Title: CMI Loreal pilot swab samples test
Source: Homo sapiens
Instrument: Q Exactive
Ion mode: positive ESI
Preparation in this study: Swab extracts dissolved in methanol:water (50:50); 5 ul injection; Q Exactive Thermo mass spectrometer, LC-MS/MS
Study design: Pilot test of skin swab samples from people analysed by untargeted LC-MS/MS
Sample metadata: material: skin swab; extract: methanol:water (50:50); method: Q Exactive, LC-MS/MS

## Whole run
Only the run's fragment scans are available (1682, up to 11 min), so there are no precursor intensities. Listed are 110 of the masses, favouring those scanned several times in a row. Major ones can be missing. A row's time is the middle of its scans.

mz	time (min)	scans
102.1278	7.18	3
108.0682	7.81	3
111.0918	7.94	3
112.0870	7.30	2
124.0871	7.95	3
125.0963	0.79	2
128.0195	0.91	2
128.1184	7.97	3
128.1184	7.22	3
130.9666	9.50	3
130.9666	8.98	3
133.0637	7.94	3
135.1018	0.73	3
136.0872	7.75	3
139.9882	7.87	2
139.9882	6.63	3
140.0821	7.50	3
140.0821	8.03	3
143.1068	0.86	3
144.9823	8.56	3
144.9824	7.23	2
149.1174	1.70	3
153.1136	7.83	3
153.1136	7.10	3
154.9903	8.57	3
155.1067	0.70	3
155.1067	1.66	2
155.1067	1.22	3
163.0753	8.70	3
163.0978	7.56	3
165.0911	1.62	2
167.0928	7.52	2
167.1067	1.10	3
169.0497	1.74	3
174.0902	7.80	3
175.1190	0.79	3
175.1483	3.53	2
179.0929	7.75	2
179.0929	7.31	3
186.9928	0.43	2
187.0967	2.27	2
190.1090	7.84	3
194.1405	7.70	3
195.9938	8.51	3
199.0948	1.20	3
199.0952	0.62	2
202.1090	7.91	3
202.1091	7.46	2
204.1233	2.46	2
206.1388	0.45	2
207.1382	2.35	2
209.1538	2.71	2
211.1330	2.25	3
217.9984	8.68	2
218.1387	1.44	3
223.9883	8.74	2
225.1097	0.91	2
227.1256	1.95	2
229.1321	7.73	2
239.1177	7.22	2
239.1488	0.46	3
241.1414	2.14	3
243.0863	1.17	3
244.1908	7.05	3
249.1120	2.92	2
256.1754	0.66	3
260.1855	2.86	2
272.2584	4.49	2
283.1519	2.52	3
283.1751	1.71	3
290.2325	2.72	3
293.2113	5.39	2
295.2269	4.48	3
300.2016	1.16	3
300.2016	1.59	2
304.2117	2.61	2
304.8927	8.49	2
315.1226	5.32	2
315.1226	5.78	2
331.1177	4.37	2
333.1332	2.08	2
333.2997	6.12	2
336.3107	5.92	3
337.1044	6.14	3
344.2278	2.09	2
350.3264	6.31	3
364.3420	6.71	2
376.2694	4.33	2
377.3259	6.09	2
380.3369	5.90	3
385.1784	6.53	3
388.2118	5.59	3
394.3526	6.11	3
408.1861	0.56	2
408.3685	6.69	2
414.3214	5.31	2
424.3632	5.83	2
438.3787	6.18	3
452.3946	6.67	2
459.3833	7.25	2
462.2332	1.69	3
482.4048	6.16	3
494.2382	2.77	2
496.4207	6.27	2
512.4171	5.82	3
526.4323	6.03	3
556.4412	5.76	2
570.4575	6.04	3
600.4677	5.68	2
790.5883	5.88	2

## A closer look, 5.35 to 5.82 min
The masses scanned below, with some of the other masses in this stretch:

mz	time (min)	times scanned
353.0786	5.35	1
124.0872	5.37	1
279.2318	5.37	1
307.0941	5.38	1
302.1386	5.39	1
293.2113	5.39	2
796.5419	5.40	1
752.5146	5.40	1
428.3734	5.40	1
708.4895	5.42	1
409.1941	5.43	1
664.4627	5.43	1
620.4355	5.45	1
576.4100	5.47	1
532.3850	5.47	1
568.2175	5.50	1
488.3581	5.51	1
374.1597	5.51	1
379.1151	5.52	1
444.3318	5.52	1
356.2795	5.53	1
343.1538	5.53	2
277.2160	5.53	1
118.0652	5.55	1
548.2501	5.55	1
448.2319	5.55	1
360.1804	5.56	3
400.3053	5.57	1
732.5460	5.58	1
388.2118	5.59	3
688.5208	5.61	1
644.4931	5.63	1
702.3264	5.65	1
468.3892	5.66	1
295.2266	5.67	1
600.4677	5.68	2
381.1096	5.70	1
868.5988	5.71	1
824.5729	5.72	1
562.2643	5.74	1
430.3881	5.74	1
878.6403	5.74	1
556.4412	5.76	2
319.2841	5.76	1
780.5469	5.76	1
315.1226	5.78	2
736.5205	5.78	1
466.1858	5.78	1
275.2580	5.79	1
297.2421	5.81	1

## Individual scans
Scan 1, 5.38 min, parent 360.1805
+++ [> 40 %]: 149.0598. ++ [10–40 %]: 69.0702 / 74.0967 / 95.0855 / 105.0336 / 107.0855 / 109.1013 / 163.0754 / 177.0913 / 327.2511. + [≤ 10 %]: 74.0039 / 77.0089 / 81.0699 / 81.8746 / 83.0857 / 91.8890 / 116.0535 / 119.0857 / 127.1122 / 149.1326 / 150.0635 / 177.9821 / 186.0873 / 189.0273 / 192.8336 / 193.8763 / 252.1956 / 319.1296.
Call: Fragments: 163.0754 C10H11O2+, 149.0598 C9H9O2+, 105.0336 C7H5O+, 95.0855 C7H11+. C20H26NO5+; most likely C20H25NO5 as [M+H]+. No structure assigned.

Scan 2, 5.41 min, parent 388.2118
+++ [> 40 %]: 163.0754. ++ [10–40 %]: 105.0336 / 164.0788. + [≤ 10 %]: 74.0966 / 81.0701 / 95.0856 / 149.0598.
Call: Composition C22H30NO5+; not identified further.

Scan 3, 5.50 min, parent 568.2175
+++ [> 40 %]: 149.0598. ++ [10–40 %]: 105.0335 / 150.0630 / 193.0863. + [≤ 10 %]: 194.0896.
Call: Assigned product ions: 193.0863 C11H13O3+, 149.0598 C9H9O2+, 105.0335 C7H5O+. C30H34NO10+; most likely C30H30O10 as [M+NH4]+. No structure assigned.
Candidates for C30H30O10 [M+NH4]+, with the chance of each: 0.19 O=C(OCCOCCOC(=O)c1ccccc1C(=O)OCCOCCOC(=O)c1ccccc1)c1ccccc1 (in silico); 0.81 something else

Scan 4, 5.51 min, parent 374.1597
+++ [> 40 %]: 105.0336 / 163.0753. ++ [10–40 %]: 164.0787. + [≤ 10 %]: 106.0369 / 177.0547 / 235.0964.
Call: C20H24NO6+; most likely C20H20O6 as [M+NH4]+. No structure assigned.

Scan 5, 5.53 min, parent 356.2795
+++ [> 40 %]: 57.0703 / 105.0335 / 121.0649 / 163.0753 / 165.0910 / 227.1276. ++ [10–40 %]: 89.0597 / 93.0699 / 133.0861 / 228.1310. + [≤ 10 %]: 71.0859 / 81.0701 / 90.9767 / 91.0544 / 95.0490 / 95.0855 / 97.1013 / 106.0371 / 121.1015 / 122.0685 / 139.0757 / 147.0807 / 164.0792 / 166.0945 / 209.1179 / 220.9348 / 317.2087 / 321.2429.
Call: Composition C20H38NO4+; not identified further.

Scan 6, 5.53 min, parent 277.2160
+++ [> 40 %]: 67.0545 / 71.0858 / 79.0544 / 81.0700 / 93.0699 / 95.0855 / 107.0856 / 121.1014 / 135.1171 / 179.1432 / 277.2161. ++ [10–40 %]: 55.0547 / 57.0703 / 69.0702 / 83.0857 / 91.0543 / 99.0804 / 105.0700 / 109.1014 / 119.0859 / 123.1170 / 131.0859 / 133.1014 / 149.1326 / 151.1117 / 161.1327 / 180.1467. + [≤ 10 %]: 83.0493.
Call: Composition C18H29O2+; not identified further. May be an in-source fragment.

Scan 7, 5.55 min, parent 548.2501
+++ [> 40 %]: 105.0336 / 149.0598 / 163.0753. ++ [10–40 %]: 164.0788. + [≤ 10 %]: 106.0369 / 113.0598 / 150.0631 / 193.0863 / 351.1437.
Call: Assigned ions: 163.0753 C10H11O2+, 149.0598 C9H9O2+, 105.0336 C7H5O+. C28H38NO10+; most likely C28H34O10 as [M+NH4]+. No structure assigned.

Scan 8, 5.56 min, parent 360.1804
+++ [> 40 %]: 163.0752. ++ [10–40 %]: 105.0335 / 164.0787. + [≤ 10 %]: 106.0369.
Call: Fragment formulas: 163.0752 C10H11O2+, 105.0335 C7H5O+. [M+NH4]+ of C20H22O5; probably Di(propylene glycol) dibenzoate, CC(COCC(C)OC(=O)c1ccccc1)OC(=O)c1ccccc1 or a near isomer. Class: Benzene and substituted derivatives.
Candidates for C20H22O5 [M+NH4]+, with the chance of each: 0.43 Di(propylene glycol) dibenzoate, CC(COCC(C)OC(=O)c1ccccc1)OC(=O)c1ccccc1; 0.14 2-(2-benzoyloxypropoxy)propyl benzoate, CC(COC(=O)c1ccccc1)OCC(C)OC(=O)c1ccccc1; 0.06 2-(1-benzoyloxypropan-2-yloxy)propyl benzoate, CC(COC(=O)c1ccccc1)OC(C)COC(=O)c1ccccc1; 0.04 3-(3-benzoyloxypropoxy)propyl benzoate, O=C(OCCCOCCCOC(=O)c1ccccc1)c1ccccc1; 0.33 something else

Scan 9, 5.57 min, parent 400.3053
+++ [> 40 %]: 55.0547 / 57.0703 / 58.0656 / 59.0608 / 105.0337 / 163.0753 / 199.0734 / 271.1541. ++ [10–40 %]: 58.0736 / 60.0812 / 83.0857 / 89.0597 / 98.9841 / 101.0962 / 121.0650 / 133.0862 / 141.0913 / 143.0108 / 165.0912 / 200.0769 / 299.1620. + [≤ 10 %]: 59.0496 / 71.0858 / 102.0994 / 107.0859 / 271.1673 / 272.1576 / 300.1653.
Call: Composition C22H42NO5+; not identified further.

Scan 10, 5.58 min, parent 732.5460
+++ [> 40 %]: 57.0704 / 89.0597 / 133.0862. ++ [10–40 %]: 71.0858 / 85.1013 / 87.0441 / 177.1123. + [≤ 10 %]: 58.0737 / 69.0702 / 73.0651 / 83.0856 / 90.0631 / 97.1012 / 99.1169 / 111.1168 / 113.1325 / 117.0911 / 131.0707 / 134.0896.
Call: Assigned product ions: 133.0862 C6H13O3+, 89.0597 C4H9O2+. C36H78NO13+; most likely C36H74O13 as [M+NH4]+. No structure assigned.
Candidates for C36H74O13 [M+NH4]+, with the chance of each: 0.46 CCCCCCCCCCCCOCCOCCOCCOCCOCCOCCOCCOCCOCCOCCOCCOCCO; 0.54 something else

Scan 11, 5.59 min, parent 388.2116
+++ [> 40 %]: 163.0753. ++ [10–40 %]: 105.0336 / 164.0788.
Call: Peaks explained: 163.0753 C10H11O2+, 105.0336 C7H5O+. Best ion formula, uncertain: C22H30NO5+.

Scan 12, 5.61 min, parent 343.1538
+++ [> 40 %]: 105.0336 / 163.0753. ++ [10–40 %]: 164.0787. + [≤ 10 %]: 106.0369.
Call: [M+H]+ of C20H22O5; best candidate, uncertain: Di(propylene glycol) dibenzoate, CC(COCC(C)OC(=O)c1ccccc1)OC(=O)c1ccccc1.
Candidates for C20H22O5 [M+H]+, with the chance of each: 0.61 Di(propylene glycol) dibenzoate, CC(COCC(C)OC(=O)c1ccccc1)OC(=O)c1ccccc1; 0.11 2-(2-benzoyloxypropoxy)propyl benzoate, CC(COC(=O)c1ccccc1)OCC(C)OC(=O)c1ccccc1; 0.10 3-(3-benzoyloxypropoxy)propyl benzoate, O=C(OCCCOCCCOC(=O)c1ccccc1)c1ccccc1; 0.09 2-(1-benzoyloxypropan-2-yloxy)propyl benzoate, CC(COC(=O)c1ccccc1)OC(C)COC(=O)c1ccccc1; 0.09 something else

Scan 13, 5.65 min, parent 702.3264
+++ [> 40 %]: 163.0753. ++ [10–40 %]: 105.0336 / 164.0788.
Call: [2M+NH4]+ of C20H22O5; best candidate, uncertain: Di(propylene glycol) dibenzoate, CC(COCC(C)OC(=O)c1ccccc1)OC(=O)c1ccccc1. This ion alone may not settle the call.

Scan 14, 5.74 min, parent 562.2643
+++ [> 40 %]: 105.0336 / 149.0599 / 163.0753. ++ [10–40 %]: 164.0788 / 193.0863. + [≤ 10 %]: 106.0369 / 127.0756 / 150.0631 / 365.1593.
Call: C29H40NO10+; most likely C29H36O10 as [M+NH4]+. No structure assigned. Class: Benzene and substituted derivatives.

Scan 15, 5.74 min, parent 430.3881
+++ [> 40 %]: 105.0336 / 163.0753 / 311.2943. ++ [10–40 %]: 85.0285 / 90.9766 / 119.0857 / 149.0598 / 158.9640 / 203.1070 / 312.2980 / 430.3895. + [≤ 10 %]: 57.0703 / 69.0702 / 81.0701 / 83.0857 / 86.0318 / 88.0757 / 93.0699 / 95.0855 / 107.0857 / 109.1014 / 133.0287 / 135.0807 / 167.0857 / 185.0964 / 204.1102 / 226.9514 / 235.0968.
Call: Composition C25H52NO4+; not identified further. A better scan would help confirm this.

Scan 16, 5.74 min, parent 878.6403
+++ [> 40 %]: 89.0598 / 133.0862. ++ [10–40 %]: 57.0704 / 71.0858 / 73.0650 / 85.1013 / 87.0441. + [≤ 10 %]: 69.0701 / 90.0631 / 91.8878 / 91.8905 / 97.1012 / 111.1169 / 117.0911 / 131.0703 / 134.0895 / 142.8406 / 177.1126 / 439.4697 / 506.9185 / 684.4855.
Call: [M+NH4]+ of C43H88O16; a weak lead is CCCCCCCCCCCCCOCCOCCOCCOCCOCCOCCOCCOCCOCCOCCOCCOCCOCCOCCOCCO or something close to it.
Candidates for C43H88O16 [M+NH4]+, with the chance of each: 0.28 CCCCCCCCCCCCCOCCOCCOCCOCCOCCOCCOCCOCCOCCOCCOCCOCCOCCOCCOCCO; 0.07 CC(C)CCCCCCCCCCOCCOCCOCCOCCOCCOCCOCCOCCOCCOCCOCCOCCOCCOCCOCCO; 0.65 something else

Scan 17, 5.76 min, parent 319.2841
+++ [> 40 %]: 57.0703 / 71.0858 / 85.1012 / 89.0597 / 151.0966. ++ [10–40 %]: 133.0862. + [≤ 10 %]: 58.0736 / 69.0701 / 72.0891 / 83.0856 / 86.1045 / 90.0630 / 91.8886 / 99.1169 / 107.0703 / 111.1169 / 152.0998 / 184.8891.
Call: Fragments: 151.0966 C6H15O4+, 107.0703 C4H11O3+, 99.1169 C7H15+, 85.1012 C6H13+, 71.0858 C5H11+, 57.0703 C4H9+. [M+H]+ of Triethylene Glycol Monododecyl Ether (C18H38O4); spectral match. C(CCCC)CCCCCCCOCCOCCOCCO Branching and double-bond position are not determined by this spectrum.

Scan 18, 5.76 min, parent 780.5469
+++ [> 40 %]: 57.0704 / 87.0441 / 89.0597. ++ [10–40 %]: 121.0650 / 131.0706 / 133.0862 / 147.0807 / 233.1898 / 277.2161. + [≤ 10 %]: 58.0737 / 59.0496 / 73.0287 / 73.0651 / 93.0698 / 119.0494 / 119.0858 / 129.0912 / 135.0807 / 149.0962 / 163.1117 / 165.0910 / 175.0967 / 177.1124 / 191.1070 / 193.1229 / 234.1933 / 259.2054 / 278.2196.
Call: Assigned product ions: 277.2161 C18H29O2+, 89.0597 C4H9O2+, 87.0441 C4H7O2+, 57.0704 C4H9+. C40H78NO13+; most likely C40H74O13 as [M+NH4]+. No structure assigned.
Candidates for C40H74O13 [M+NH4]+, with the chance of each: 0.16 CCOCCOCCOCCOCCOCCOCCOCCOCCOCCOCCOCCOCCOc1ccc(C(C)(C)CC(C)(C)C)cc1 (in silico); 0.84 something else

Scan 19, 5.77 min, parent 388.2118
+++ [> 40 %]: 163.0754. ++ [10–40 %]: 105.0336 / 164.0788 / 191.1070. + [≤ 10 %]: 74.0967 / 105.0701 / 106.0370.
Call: Composition C22H30NO5+; not identified further.

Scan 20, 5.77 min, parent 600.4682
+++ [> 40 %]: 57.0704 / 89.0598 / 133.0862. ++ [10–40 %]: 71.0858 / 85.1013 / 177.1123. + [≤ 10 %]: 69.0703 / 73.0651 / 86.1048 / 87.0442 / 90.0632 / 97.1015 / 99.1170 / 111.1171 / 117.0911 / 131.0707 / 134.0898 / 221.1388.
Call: C30H62O10, seen as [M+NH4]+. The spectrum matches Polidocanol, O(CCOCCOCCO)CCOCCOCCOCCOCCOCCOCCCCCCCCCCCC (MSI level 2). Chain, branch and double-bond positions are not determined.

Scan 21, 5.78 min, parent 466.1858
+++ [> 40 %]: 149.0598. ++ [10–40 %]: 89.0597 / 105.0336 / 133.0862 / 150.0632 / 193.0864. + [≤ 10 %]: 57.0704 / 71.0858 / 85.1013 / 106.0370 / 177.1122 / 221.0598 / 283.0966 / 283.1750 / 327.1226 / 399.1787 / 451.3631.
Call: Fragment formulas: 193.0864 C11H13O3+, 149.0598 C9H9O2+, 105.0336 C7H5O+. C26H28NO7+; most likely C26H24O7 as [M+NH4]+. No structure assigned.

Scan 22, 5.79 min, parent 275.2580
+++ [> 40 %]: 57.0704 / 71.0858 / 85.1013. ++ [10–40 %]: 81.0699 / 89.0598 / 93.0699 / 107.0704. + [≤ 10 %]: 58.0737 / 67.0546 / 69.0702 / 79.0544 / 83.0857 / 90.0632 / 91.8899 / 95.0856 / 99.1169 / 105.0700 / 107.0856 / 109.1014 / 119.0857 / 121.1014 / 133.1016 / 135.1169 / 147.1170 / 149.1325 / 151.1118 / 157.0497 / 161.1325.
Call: C16H35O3+; most likely C16H34O3 as [M+H]+. No structure assigned.

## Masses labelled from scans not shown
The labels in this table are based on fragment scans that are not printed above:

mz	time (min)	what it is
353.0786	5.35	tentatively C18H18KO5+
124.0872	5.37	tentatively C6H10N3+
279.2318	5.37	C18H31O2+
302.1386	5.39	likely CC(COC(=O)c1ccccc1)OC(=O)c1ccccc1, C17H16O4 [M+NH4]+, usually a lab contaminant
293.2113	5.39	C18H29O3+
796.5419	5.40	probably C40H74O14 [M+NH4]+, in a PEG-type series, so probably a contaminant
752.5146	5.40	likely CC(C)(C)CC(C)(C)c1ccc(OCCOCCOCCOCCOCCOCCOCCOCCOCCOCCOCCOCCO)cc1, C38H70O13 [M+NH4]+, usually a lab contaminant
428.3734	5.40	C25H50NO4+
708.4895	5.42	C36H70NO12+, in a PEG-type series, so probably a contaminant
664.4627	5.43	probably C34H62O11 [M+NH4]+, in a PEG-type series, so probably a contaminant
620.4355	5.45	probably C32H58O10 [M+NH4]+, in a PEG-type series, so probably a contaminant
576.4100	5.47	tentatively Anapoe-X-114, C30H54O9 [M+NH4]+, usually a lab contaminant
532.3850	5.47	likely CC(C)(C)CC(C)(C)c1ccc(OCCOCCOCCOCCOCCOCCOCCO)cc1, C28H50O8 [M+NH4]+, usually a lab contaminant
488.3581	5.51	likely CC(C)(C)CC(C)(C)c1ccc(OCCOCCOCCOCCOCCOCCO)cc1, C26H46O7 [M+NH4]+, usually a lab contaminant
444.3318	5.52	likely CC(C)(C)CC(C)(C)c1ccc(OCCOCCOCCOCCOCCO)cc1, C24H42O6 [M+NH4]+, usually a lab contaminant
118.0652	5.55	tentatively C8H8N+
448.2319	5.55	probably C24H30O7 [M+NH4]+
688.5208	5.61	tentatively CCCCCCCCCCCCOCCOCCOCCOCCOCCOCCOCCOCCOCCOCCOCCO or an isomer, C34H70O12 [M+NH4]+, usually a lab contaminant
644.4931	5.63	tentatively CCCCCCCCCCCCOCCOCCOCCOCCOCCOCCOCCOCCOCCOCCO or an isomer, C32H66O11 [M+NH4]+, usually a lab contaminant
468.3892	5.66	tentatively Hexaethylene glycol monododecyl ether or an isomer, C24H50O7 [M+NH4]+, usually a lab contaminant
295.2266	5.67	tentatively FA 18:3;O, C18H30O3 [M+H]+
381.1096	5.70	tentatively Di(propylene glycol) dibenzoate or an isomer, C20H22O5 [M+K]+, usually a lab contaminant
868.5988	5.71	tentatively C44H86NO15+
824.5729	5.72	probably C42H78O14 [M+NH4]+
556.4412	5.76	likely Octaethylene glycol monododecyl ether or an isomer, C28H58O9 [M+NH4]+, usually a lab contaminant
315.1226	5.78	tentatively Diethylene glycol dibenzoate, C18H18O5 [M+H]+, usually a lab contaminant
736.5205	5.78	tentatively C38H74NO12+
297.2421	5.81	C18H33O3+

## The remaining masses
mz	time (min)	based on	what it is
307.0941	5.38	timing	probably [M+Na]+ of the molecule that gives 302.1386 (likely CC(COC(=O)c1ccccc1)OC(=O)c1ccccc1), usually a lab contaminant
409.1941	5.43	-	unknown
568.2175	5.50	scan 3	probably C30H30O10 [M+NH4]+
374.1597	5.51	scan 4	probably C20H20O6 [M+NH4]+
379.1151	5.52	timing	probably [M+Na]+ of the molecule that gives 374.1597 (C20H20O6)
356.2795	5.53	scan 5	C20H38NO4+, in a PEG-type series, so probably a contaminant
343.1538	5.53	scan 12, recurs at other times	tentatively Di(propylene glycol) dibenzoate, C20H22O5 [M+H]+, usually a lab contaminant (perhaps background, or a peak's tail)
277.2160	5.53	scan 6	C18H29O2+
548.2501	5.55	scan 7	probably C28H34O10 [M+NH4]+
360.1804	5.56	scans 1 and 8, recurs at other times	likely Di(propylene glycol) dibenzoate or an isomer, C20H22O5 [M+NH4]+, usually a lab contaminant (perhaps background, or a peak's tail)
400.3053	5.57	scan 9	C22H42NO5+, in a PEG-type series, so probably a contaminant
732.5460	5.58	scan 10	probably C36H74O13 [M+NH4]+
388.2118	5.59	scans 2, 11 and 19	C22H30NO5+
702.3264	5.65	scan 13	tentatively Di(propylene glycol) dibenzoate, C20H22O5 [2M+NH4]+, usually a lab contaminant
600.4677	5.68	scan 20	putatively Polidocanol or an isomer, C30H62O10 [M+NH4]+, usually a lab contaminant
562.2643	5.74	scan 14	probably C29H36O10 [M+NH4]+
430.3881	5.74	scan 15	probably C25H52NO4+
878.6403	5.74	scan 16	tentatively CCCCCCCCCCCCCOCCOCCOCCOCCOCCOCCOCCOCCOCCOCCOCCOCCOCCOCCOCCO or an isomer, C43H88O16 [M+NH4]+, usually a lab contaminant
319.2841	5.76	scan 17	putatively Triethylene Glycol Monododecyl Ether or an isomer, C18H38O4 [M+H]+, usually a lab contaminant
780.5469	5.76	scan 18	probably C40H74O13 [M+NH4]+
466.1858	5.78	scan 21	probably C26H24O7 [M+NH4]+
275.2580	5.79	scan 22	probably C16H34O3 [M+H]+

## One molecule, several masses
- At 5.39 min, 2 masses probably come from one molecule, likely CC(COC(=O)c1ccccc1)OC(=O)c1ccccc1 (C17H16O4), usually a lab contaminant: 302.1386 [M+NH4]+ and 307.0941 [M+Na]+.
- At 5.51 min, 2 masses probably come from one molecule, C20H20O6: 374.1597 [M+NH4]+ and 379.1151 [M+Na]+.